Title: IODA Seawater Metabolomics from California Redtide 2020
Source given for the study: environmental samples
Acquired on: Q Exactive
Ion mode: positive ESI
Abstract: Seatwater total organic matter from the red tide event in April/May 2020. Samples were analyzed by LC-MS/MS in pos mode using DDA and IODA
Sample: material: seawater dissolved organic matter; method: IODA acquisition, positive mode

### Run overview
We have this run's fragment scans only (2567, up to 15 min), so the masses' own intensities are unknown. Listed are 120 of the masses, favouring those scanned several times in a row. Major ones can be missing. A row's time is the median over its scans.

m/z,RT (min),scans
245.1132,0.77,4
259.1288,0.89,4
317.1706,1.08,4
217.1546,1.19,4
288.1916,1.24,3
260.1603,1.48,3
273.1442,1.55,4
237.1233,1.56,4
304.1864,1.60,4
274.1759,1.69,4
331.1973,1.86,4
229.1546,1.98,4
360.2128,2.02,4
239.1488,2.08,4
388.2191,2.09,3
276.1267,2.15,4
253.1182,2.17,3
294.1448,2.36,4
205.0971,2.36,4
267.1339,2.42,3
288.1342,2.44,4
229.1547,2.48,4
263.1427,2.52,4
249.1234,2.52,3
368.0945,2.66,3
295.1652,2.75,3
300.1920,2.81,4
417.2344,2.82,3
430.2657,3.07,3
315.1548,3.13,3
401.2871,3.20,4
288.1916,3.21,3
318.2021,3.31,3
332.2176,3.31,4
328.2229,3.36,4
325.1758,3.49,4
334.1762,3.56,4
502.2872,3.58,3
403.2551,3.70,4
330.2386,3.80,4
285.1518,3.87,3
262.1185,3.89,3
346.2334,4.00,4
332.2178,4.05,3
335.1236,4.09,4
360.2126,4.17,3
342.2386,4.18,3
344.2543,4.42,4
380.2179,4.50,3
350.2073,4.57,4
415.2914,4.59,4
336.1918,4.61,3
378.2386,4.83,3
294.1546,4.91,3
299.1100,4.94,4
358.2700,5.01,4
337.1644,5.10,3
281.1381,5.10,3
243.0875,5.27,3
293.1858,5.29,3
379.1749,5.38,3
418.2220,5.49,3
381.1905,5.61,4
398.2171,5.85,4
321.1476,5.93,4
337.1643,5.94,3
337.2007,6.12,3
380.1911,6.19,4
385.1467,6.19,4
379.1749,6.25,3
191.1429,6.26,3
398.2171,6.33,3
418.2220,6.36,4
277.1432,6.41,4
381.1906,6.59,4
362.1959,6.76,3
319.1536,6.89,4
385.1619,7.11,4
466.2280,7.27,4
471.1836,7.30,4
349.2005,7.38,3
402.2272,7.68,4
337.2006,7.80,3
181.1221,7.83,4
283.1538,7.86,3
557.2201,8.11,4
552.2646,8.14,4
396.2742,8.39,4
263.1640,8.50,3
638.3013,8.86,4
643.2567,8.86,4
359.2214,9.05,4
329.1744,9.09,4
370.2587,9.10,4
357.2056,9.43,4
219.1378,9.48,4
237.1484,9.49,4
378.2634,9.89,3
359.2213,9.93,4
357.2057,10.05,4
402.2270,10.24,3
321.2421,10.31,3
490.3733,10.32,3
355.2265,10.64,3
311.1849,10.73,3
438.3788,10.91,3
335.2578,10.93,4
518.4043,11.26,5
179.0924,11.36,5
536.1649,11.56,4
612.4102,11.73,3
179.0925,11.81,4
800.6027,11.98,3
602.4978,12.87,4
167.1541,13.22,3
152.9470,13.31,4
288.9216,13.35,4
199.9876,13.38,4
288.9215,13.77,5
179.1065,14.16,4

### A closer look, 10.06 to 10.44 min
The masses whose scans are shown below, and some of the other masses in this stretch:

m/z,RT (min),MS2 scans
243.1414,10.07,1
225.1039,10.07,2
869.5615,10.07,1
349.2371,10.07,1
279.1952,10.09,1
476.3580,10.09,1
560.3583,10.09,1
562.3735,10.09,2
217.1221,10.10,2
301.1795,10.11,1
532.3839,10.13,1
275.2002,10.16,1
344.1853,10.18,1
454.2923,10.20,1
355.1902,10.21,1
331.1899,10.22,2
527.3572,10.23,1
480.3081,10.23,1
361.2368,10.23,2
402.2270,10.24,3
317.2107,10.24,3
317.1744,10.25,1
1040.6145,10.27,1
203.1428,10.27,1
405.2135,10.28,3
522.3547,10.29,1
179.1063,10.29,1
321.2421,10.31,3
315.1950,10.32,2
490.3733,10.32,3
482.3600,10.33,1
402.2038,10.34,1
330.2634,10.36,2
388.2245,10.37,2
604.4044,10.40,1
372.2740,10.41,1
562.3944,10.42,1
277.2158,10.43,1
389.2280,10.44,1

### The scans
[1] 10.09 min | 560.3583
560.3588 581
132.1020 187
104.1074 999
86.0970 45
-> Tentative formulas, best first: C32H50NO7+, score 0.84. If C32H50NO7+: fragment formulas: 132.1020 C6H14NO2+, 104.1074 C5H14NO+, 86.0970 C5H12N+.

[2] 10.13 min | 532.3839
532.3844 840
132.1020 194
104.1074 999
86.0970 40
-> Tentative formulas, best first: C28H54NO8+, score 0.87. If C28H54NO8+: assigned product ions: 132.1020 C6H14NO2+, 104.1074 C5H14NO+.

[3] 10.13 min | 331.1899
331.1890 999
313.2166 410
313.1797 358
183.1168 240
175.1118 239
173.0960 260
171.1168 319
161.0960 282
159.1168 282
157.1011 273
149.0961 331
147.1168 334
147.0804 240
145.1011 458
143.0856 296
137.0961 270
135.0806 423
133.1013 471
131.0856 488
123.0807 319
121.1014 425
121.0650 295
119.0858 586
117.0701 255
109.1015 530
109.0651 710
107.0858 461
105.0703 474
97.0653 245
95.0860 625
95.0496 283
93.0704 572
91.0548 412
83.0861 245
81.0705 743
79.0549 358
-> Composition C20H27O4+; not identified further. Confidence 1.00.
Peak assignments:
  331.1890 C20H27O4+ precursor
  313.1797 C20H25O3+ loss of H2O
  183.1168 C14H15+ loss of C6H12O4
  175.1118 C12H15O+ loss of C8H12O3
  173.0960 C12H13O+ loss of C8H14O3
  171.1168 C13H15+ loss of C7H12O4
  161.0960 C11H13O+ loss of C9H14O3
  159.1168 C12H15+ loss of C8H12O4
  157.1011 C12H13+ loss of C8H14O4
  149.0961 C10H13O+ loss of C10H14O3
  147.1168 C11H15+ loss of C9H12O4
  147.0804 C10H11O+ loss of C10H16O3
  143.0856 C11H11+ loss of C9H16O4
  137.0961 C9H13O+ loss of C11H14O3
  123.0807 C8H11O+
  121.0650 C8H9O+
  119.0858 C9H11+
  117.0701 C9H9+
  109.1015 C8H13+
  109.0651 C7H9O+
  107.0858 C8H11+
  105.0703 C8H9+
  97.0653 C6H9O+
  95.0860 C7H11+
  95.0496 C6H7O+
  93.0704 C7H9+
  91.0548 C7H7+
  83.0861 C6H11+
  81.0705 C6H9+
  79.0549 C6H7+

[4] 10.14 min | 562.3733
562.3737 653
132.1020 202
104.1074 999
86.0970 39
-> Tentative composition C32H52NO7+. Confidence 0.85. Class: Glycerolipids.
Peak assignments:
  562.3737 C32H52NO7+ precursor
  132.1020 C6H14NO2+
  104.1074 C5H14NO+

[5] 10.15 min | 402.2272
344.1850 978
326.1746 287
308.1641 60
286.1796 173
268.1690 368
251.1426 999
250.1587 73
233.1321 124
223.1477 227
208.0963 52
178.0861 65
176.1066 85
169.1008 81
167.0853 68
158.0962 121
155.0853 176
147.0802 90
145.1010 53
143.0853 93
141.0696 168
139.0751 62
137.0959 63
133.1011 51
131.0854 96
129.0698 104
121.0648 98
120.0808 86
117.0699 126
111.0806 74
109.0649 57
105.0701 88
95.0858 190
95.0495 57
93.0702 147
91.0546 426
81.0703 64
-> Composition C23H32NO5+; not identified further. Confidence 0.95.
Peak assignments:
  344.1850 C20H26NO4+ loss of C3H6O
  326.1746 C20H24NO3+ loss of C3H8O2
  308.1641 C20H22NO2+
  286.1796 C18H24NO2+ loss of C5H8O3
  268.1690 C18H22NO+ loss of C5H10O4
  251.1426 C18H19O+ loss of C5H13NO4
  250.1587 C18H20N+ loss of C5H12O5
  223.1477 C17H19+ loss of C6H13NO5
  208.0963 C11H14NO3+ loss of C12H18O2
  178.0861 C10H12NO2+
  176.1066 C11H14NO+
  169.1008 C13H13+
  167.0853 C13H11+
  158.0962 C11H12N+
  155.0853 C12H11+
  147.0802 C10H11O+
  143.0853 C11H11+
  141.0696 C11H9+
  139.0751 C8H11O2+
  137.0959 C9H13O+
  129.0698 C10H9+
  121.0648 C8H9O+
  120.0808 C8H10N+
  117.0699 C9H9+
  111.0806 C7H11O+
  109.0649 C7H9O+
  105.0701 C8H9+
  95.0858 C7H11+
  95.0495 C6H7O+
  93.0702 C7H9+
  91.0546 C7H7+
  81.0703 C6H9+

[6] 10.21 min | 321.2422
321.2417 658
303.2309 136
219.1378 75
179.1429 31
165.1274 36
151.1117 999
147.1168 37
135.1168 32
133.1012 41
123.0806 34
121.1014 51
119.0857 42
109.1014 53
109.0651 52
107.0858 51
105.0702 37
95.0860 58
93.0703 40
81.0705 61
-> C20H33O3+; most likely C20H32O3 as [M+H]+. No structure assigned. Confidence 0.84.
Structure candidates for C20H32O3 [M+H]+, most likely first:
  11-(3,4-dimethyl-5-propylfuran-2-yl)undec-10-enoic acid, CCCc1oc(C=CCCCCCCCCC(=O)O)c(C)c1C (0.35)
  6-Oxocativic acid, CC1=CC(=O)C2C(C)(C)CCCC2(C)C1CCC(C)CC(=O)O (0.16)
  other (0.49)
Peak assignments:
  321.2417 C20H33O3+ precursor
  219.1378 C14H19O2+ loss of C6H14O
  151.1117 C10H15O+ loss of C10H18O2
  119.0857 C9H11+
  109.1014 C8H13+
  109.0651 C7H9O+
  107.0858 C8H11+
  95.0860 C7H11+
  93.0703 C7H9+
  81.0705 C6H9+

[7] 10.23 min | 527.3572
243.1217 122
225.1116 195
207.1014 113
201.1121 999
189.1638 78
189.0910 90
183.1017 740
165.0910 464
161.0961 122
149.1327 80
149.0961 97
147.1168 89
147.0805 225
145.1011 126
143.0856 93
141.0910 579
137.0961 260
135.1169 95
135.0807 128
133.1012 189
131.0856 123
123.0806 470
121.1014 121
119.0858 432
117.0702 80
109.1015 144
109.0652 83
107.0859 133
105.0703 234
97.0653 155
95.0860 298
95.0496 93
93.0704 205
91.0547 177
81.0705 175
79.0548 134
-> Tentative composition C29H51O8+. Confidence 0.61.
Peak assignments:
  225.1116 C12H17O4+
  207.1014 C12H15O3+
  201.1121 C10H17O4+
  189.1638 C14H21+
  189.0910 C12H13O2+
  183.1017 C10H15O3+
  165.0910 C10H13O2+
  161.0961 C11H13O+
  149.1327 C11H17+
  149.0961 C10H13O+
  147.1168 C11H15+
  147.0805 C10H11O+
  143.0856 C11H11+
  141.0910 C8H13O2+
  137.0961 C9H13O+
  135.1169 C10H15+
  123.0806 C8H11O+
  119.0858 C9H11+
  117.0702 C9H9+
  109.1015 C8H13+
  109.0652 C7H9O+
  107.0859 C8H11+
  105.0703 C8H9+
  97.0653 C6H9O+
  95.0860 C7H11+
  95.0496 C6H7O+
  93.0704 C7H9+
  91.0547 C7H7+
  81.0705 C6H9+
  79.0548 C6H7+

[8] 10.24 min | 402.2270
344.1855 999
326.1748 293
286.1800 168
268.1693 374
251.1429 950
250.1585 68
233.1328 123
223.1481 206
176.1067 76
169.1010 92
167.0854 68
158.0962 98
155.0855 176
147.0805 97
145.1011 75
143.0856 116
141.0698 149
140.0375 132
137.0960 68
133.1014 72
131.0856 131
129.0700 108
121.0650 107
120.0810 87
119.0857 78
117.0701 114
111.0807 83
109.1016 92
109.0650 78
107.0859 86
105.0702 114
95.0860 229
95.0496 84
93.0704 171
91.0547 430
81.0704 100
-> Composition C23H32NO5+; not identified further. Confidence 0.95.
Peak assignments:
  344.1855 C20H26NO4+ loss of C3H6O
  326.1748 C20H24NO3+ loss of C3H8O2
  286.1800 C18H24NO2+ loss of C5H8O3
  268.1693 C18H22NO+ loss of C5H10O4
  251.1429 C18H19O+ loss of C5H13NO4
  250.1585 C18H20N+ loss of C5H12O5
  223.1481 C17H19+ loss of C6H13NO5
  176.1067 C11H14NO+
  169.1010 C13H13+
  167.0854 C13H11+
  158.0962 C11H12N+
  155.0855 C12H11+
  147.0805 C10H11O+
  143.0856 C11H11+
  141.0698 C11H9+
  137.0960 C9H13O+
  129.0700 C10H9+
  121.0650 C8H9O+
  120.0810 C8H10N+
  119.0857 C9H11+
  117.0701 C9H9+
  111.0807 C7H11O+
  109.1016 C8H13+
  109.0650 C7H9O+
  107.0859 C8H11+
  105.0702 C8H9+
  95.0860 C7H11+
  95.0496 C6H7O+
  93.0704 C7H9+
  91.0547 C7H7+
  81.0704 C6H9+

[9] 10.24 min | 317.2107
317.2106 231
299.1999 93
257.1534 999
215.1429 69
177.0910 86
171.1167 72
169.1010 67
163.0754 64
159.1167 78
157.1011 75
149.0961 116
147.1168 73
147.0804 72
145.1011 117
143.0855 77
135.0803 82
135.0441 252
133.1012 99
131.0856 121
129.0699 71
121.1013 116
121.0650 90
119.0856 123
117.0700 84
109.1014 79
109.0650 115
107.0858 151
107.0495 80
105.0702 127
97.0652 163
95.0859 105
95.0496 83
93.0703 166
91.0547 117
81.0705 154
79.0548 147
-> C20H29O3+; most likely C20H28O3 as [M+H]+. No structure assigned. Confidence 0.74.
Peak assignments:
  317.2106 C20H29O3+ precursor
  299.1999 C20H27O2+ loss of H2O
  257.1534 C17H21O2+ loss of C3H8O
  215.1429 C15H19O+ loss of C5H10O2
  177.0910 C11H13O2+ loss of C9H16O
  171.1167 C13H15+ loss of C7H14O3
  169.1010 C13H13+ loss of C7H16O3
  163.0754 C10H11O2+ loss of C10H18O
  159.1167 C12H15+ loss of C8H14O3
  157.1011 C12H13+ loss of C8H16O3
  149.0961 C10H13O+ loss of C10H16O2
  147.1168 C11H15+ loss of C9H14O3
  147.0804 C10H11O+ loss of C10H18O2
  143.0855 C11H11+ loss of C9H18O3
  135.0441 C8H7O2+ loss of C12H22O
  129.0699 C10H9+ loss of C10H20O3
  121.0650 C8H9O+ loss of C12H20O2
  119.0856 C9H11+ loss of C11H18O3
  117.0700 C9H9+
  109.1014 C8H13+
  109.0650 C7H9O+
  107.0858 C8H11+
  107.0495 C7H7O+
  105.0702 C8H9+
  97.0652 C6H9O+
  95.0859 C7H11+
  95.0496 C6H7O+
  93.0703 C7H9+
  91.0547 C7H7+
  81.0705 C6H9+
  79.0548 C6H7+

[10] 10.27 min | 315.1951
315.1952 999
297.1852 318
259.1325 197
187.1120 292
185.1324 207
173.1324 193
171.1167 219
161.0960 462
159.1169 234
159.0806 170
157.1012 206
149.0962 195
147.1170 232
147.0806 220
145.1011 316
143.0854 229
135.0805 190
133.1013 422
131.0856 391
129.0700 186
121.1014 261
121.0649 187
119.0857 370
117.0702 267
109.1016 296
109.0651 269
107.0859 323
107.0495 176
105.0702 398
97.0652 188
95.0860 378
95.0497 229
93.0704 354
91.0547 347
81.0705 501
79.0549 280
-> Composition C20H27O3+; not identified further. May be an in-source fragment. Confidence 1.00.
Peak assignments:
  315.1952 C20H27O3+ precursor
  297.1852 C20H25O2+ loss of H2O
  259.1325 C16H19O3+ loss of C4H8
  187.1120 C13H15O+ loss of C7H12O2
  185.1324 C14H17+ loss of C6H10O3
  173.1324 C13H17+ loss of C7H10O3
  171.1167 C13H15+ loss of C7H12O3
  161.0960 C11H13O+ loss of C9H14O2
  159.1169 C12H15+ loss of C8H12O3
  159.0806 C11H11O+ loss of C9H16O2
  157.1012 C12H13+ loss of C8H14O3
  149.0962 C10H13O+ loss of C10H14O2
  147.1170 C11H15+ loss of C9H12O3
  147.0806 C10H11O+ loss of C10H16O2
  143.0854 C11H11+ loss of C9H16O3
  129.0700 C10H9+ loss of C10H18O3
  121.0649 C8H9O+ loss of C12H18O2
  119.0857 C9H11+ loss of C11H16O3
  117.0702 C9H9+ loss of C11H18O3
  109.1016 C8H13+
  109.0651 C7H9O+
  107.0859 C8H11+
  107.0495 C7H7O+
  105.0702 C8H9+
  97.0652 C6H9O+
  95.0860 C7H11+
  95.0497 C6H7O+
  93.0704 C7H9+
  91.0547 C7H7+
  81.0705 C6H9+
  79.0549 C6H7+

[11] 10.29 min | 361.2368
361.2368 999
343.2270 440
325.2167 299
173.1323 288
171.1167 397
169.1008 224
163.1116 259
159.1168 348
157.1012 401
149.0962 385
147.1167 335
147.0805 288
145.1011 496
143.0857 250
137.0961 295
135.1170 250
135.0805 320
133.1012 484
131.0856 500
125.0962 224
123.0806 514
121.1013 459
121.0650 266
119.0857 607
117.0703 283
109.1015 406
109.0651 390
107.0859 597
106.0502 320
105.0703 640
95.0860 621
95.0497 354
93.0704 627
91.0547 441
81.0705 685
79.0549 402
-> Composition C22H33O4+; not identified further. Confidence 1.00.
Peak assignments:
  361.2368 C22H33O4+ precursor
  343.2270 C22H31O3+ loss of H2O
  325.2167 C22H29O2+ loss of 2 H2O
  173.1323 C13H17+ loss of C9H16O4
  171.1167 C13H15+ loss of C9H18O4
  169.1008 C13H13+ loss of C9H20O4
  163.1116 C11H15O+ loss of C11H18O3
  159.1168 C12H15+
  157.1012 C12H13+
  149.0962 C10H13O+
  147.1167 C11H15+
  147.0805 C10H11O+
  143.0857 C11H11+
  137.0961 C9H13O+
  135.1170 C10H15+
  125.0962 C8H13O+
  123.0806 C8H11O+
  121.0650 C8H9O+
  119.0857 C9H11+
  117.0703 C9H9+
  109.1015 C8H13+
  109.0651 C7H9O+
  107.0859 C8H11+
  105.0703 C8H9+
  95.0860 C7H11+
  95.0497 C6H7O+
  93.0704 C7H9+
  91.0547 C7H7+
  81.0705 C6H9+
  79.0549 C6H7+

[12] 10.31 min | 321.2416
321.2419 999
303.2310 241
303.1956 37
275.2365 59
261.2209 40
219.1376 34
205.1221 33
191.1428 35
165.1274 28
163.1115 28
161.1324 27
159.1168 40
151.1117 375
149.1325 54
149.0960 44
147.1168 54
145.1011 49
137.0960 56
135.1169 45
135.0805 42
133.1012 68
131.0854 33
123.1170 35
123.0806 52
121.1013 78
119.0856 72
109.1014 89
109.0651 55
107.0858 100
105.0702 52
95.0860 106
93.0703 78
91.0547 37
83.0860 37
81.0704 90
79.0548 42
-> C20H33O3+; most likely C20H32O3 as [M+H]+. No structure assigned. Confidence 0.84.
Structure candidates for C20H32O3 [M+H]+, most likely first:
  11-(3,4-dimethyl-5-propylfuran-2-yl)undec-10-enoic acid, CCCc1oc(C=CCCCCCCCCC(=O)O)c(C)c1C (0.35)
  6-Oxocativic acid, CC1=CC(=O)C2C(C)(C)CCCC2(C)C1CCC(C)CC(=O)O (0.16)
  other (0.49)
Peak assignments:
  321.2419 C20H33O3+ precursor
  275.2365 C19H31O+ loss of CH2O2
  261.2209 C18H29O+ loss of C2H4O2
  219.1376 C14H19O2+ loss of C6H14O
  205.1221 C13H17O2+ loss of C7H16O
  191.1428 C13H19O+ loss of C7H14O2
  165.1274 C11H17O+ loss of C9H16O2
  163.1115 C11H15O+ loss of C9H18O2
  161.1324 C12H17+ loss of C8H16O3
  159.1168 C12H15+ loss of C8H18O3
  151.1117 C10H15O+ loss of C10H18O2
  149.1325 C11H17+ loss of C9H16O3
  149.0960 C10H13O+ loss of C10H20O2
  147.1168 C11H15+ loss of C9H18O3
  137.0960 C9H13O+ loss of C11H20O2
  135.1169 C10H15+ loss of C10H18O3
  123.1170 C9H15+ loss of C11H18O3
  123.0806 C8H11O+ loss of C12H22O2
  119.0856 C9H11+
  109.1014 C8H13+
  109.0651 C7H9O+
  107.0858 C8H11+
  105.0702 C8H9+
  95.0860 C7H11+
  93.0703 C7H9+
  91.0547 C7H7+
  83.0860 C6H11+
  81.0704 C6H9+
  79.0548 C6H7+

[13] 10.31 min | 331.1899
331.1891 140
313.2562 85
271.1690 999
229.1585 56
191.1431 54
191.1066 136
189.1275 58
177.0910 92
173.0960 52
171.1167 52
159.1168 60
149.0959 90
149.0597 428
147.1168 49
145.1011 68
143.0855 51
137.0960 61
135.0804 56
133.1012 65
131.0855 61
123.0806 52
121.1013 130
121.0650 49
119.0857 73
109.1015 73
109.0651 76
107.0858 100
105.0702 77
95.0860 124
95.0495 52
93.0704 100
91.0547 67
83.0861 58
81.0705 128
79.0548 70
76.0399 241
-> Composition C20H27O4+; not identified further. Confidence 1.00.
Peak assignments:
  331.1891 C20H27O4+ precursor
  271.1690 C18H23O2+ loss of C2H4O2
  229.1585 C16H21O+ loss of C4H6O3
  191.1431 C13H19O+ loss of C7H8O3
  191.1066 C12H15O2+ loss of C8H12O2
  189.1275 C13H17O+ loss of C7H10O3
  177.0910 C11H13O2+ loss of C9H14O2
  173.0960 C12H13O+ loss of C8H14O3
  171.1167 C13H15+ loss of C7H12O4
  159.1168 C12H15+ loss of C8H12O4
  149.0959 C10H13O+ loss of C10H14O3
  149.0597 C9H9O2+ loss of C11H18O2
  147.1168 C11H15+ loss of C9H12O4
  143.0855 C11H11+ loss of C9H16O4
  137.0960 C9H13O+ loss of C11H14O3
  123.0806 C8H11O+
  121.0650 C8H9O+
  119.0857 C9H11+
  109.1015 C8H13+
  109.0651 C7H9O+
  107.0858 C8H11+
  105.0702 C8H9+
  95.0860 C7H11+
  95.0495 C6H7O+
  93.0704 C7H9+
  91.0547 C7H7+
  83.0861 C6H11+
  81.0705 C6H9+
  79.0548 C6H7+

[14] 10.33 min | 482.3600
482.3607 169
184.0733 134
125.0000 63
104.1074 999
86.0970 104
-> Probably LPC O-16:0, C24H52NO6P, as [M+H]+. Confidence 0.84.
Peak assignments:
  482.3607 C24H53NO6P+ precursor
  184.0733 C5H15NO4P+
  125.0000 C2H6O4P+
  104.1074 C5H14NO+
  86.0970 C5H12N+

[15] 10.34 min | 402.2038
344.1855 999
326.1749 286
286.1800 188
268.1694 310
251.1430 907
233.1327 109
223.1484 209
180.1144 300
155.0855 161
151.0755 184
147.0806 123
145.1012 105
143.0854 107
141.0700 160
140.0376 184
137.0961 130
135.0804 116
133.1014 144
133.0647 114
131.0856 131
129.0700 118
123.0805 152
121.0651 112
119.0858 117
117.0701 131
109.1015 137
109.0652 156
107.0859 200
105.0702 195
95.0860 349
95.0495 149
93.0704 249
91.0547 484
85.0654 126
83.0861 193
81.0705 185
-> Small ions: 155.0855 C12H11+, 151.0755 C9H11O2+, 143.0854 C11H11+, 141.0700 C11H9+, 137.0961 C9H13O+, 129.0700 C10H9+, 123.0805 C8H11O+, 121.0651 C8H9O+, 119.0858 C9H11+, 117.0701 C9H9+, 109.1015 C8H13+, 109.0652 C7H9O+, 107.0859 C8H11+, 105.0702 C8H9+, 95.0860 C7H11+, 95.0495 C6H7O+, 93.0704 C7H9+, 91.0547 C7H7+, 85.0654 C5H9O+, 83.0861 C6H11+.

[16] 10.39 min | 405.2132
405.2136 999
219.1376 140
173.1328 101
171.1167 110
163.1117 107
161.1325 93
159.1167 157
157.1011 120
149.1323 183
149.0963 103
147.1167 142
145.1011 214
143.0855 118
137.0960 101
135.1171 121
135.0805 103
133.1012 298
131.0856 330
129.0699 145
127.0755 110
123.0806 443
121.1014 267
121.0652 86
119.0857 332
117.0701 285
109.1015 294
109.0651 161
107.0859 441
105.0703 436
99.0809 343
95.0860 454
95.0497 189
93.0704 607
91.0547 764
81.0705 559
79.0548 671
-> Small ions: 173.1328 C13H17+, 171.1167 C13H15+, 163.1117 C11H15O+, 161.1325 C12H17+, 159.1167 C12H15+, 157.1011 C12H13+, 149.1323 C11H17+, 149.0963 C10H13O+, 147.1167 C11H15+, 143.0855 C11H11+, 137.0960 C9H13O+, 135.1171 C10H15+, 129.0699 C10H9+, 127.0755 C7H11O2+, 123.0806 C8H11O+, 121.0652 C8H9O+, 119.0857 C9H11+, 117.0701 C9H9+, 109.1015 C8H13+, 109.0651 C7H9O+, 107.0859 C8H11+, 105.0703 C8H9+, 99.0809 C6H11O+, 95.0860 C7H11+, 95.0497 C6H7O+, 93.0704 C7H9+, 91.0547 C7H7+, 81.0705 C6H9+.

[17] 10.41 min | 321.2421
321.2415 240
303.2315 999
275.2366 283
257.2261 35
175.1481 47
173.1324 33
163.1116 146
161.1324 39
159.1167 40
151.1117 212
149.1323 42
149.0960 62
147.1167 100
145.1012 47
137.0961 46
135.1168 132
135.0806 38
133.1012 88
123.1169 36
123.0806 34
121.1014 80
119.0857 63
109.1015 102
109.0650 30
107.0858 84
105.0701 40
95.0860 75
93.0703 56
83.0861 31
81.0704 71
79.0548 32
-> C20H33O3+; most likely C20H32O3 as [M+H]+. No structure assigned. Confidence 0.90.
Structure candidates for C20H32O3 [M+H]+, most likely first:
  12,15-Epoxy-13,14-dimethyloctadeca-12,14,16-trienoic acid, CC=Cc1oc(CCCCCCCCCCC(=O)O)c(C)c1C (0.35)
  6-Oxocativic acid, CC1=CC(=O)C2C(C)(C)CCCC2(C)C1CCC(C)CC(=O)O (0.06)
  other (0.59)
Peak assignments:
  321.2415 C20H33O3+ precursor
  303.2315 C20H31O2+ loss of H2O
  275.2366 C19H31O+ loss of CH2O2
  175.1481 C13H19+ loss of C7H14O3
  163.1116 C11H15O+ loss of C9H18O2
  151.1117 C10H15O+ loss of C10H18O2
  149.1323 C11H17+ loss of C9H16O3
  149.0960 C10H13O+ loss of C10H20O2
  147.1167 C11H15+ loss of C9H18O3
  137.0961 C9H13O+ loss of C11H20O2
  135.1168 C10H15+ loss of C10H18O3
  119.0857 C9H11+
  109.1015 C8H13+
  107.0858 C8H11+
  95.0860 C7H11+
  93.0703 C7H9+
  81.0704 C6H9+

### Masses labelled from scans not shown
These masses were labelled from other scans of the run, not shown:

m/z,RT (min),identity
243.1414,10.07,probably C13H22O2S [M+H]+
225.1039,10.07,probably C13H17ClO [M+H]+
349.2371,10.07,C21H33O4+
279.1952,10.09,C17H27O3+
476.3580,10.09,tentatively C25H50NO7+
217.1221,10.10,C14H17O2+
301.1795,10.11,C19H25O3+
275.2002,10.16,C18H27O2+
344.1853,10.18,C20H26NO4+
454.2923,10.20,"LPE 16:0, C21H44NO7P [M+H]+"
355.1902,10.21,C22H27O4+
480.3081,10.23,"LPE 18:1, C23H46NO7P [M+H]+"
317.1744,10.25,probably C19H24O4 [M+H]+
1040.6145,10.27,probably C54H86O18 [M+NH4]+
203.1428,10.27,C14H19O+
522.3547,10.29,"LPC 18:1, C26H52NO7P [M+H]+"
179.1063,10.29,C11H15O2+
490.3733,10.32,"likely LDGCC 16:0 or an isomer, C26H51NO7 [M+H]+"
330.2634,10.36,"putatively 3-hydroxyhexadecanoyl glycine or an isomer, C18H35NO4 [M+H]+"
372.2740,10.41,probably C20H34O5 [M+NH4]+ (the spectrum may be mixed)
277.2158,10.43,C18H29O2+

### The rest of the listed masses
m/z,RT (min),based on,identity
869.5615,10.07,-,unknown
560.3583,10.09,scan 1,unknown
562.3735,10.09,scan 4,tentatively C32H52NO7+
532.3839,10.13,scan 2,unknown
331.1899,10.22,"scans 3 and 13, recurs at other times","C20H27O4+ (perhaps background, or a peak's tail)"
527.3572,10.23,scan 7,tentatively C29H51O8+
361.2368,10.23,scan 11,C22H33O4+
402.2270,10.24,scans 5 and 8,C23H32NO5+
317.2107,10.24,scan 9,probably C20H28O3 [M+H]+
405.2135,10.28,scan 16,unknown
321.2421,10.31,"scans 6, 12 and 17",probably C20H32O3 [M+H]+
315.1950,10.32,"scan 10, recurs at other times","C20H27O3+ (perhaps background, or a peak's tail)"
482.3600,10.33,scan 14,"likely LPC O-16:0, C24H52NO6P [M+H]+"
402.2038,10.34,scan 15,unknown
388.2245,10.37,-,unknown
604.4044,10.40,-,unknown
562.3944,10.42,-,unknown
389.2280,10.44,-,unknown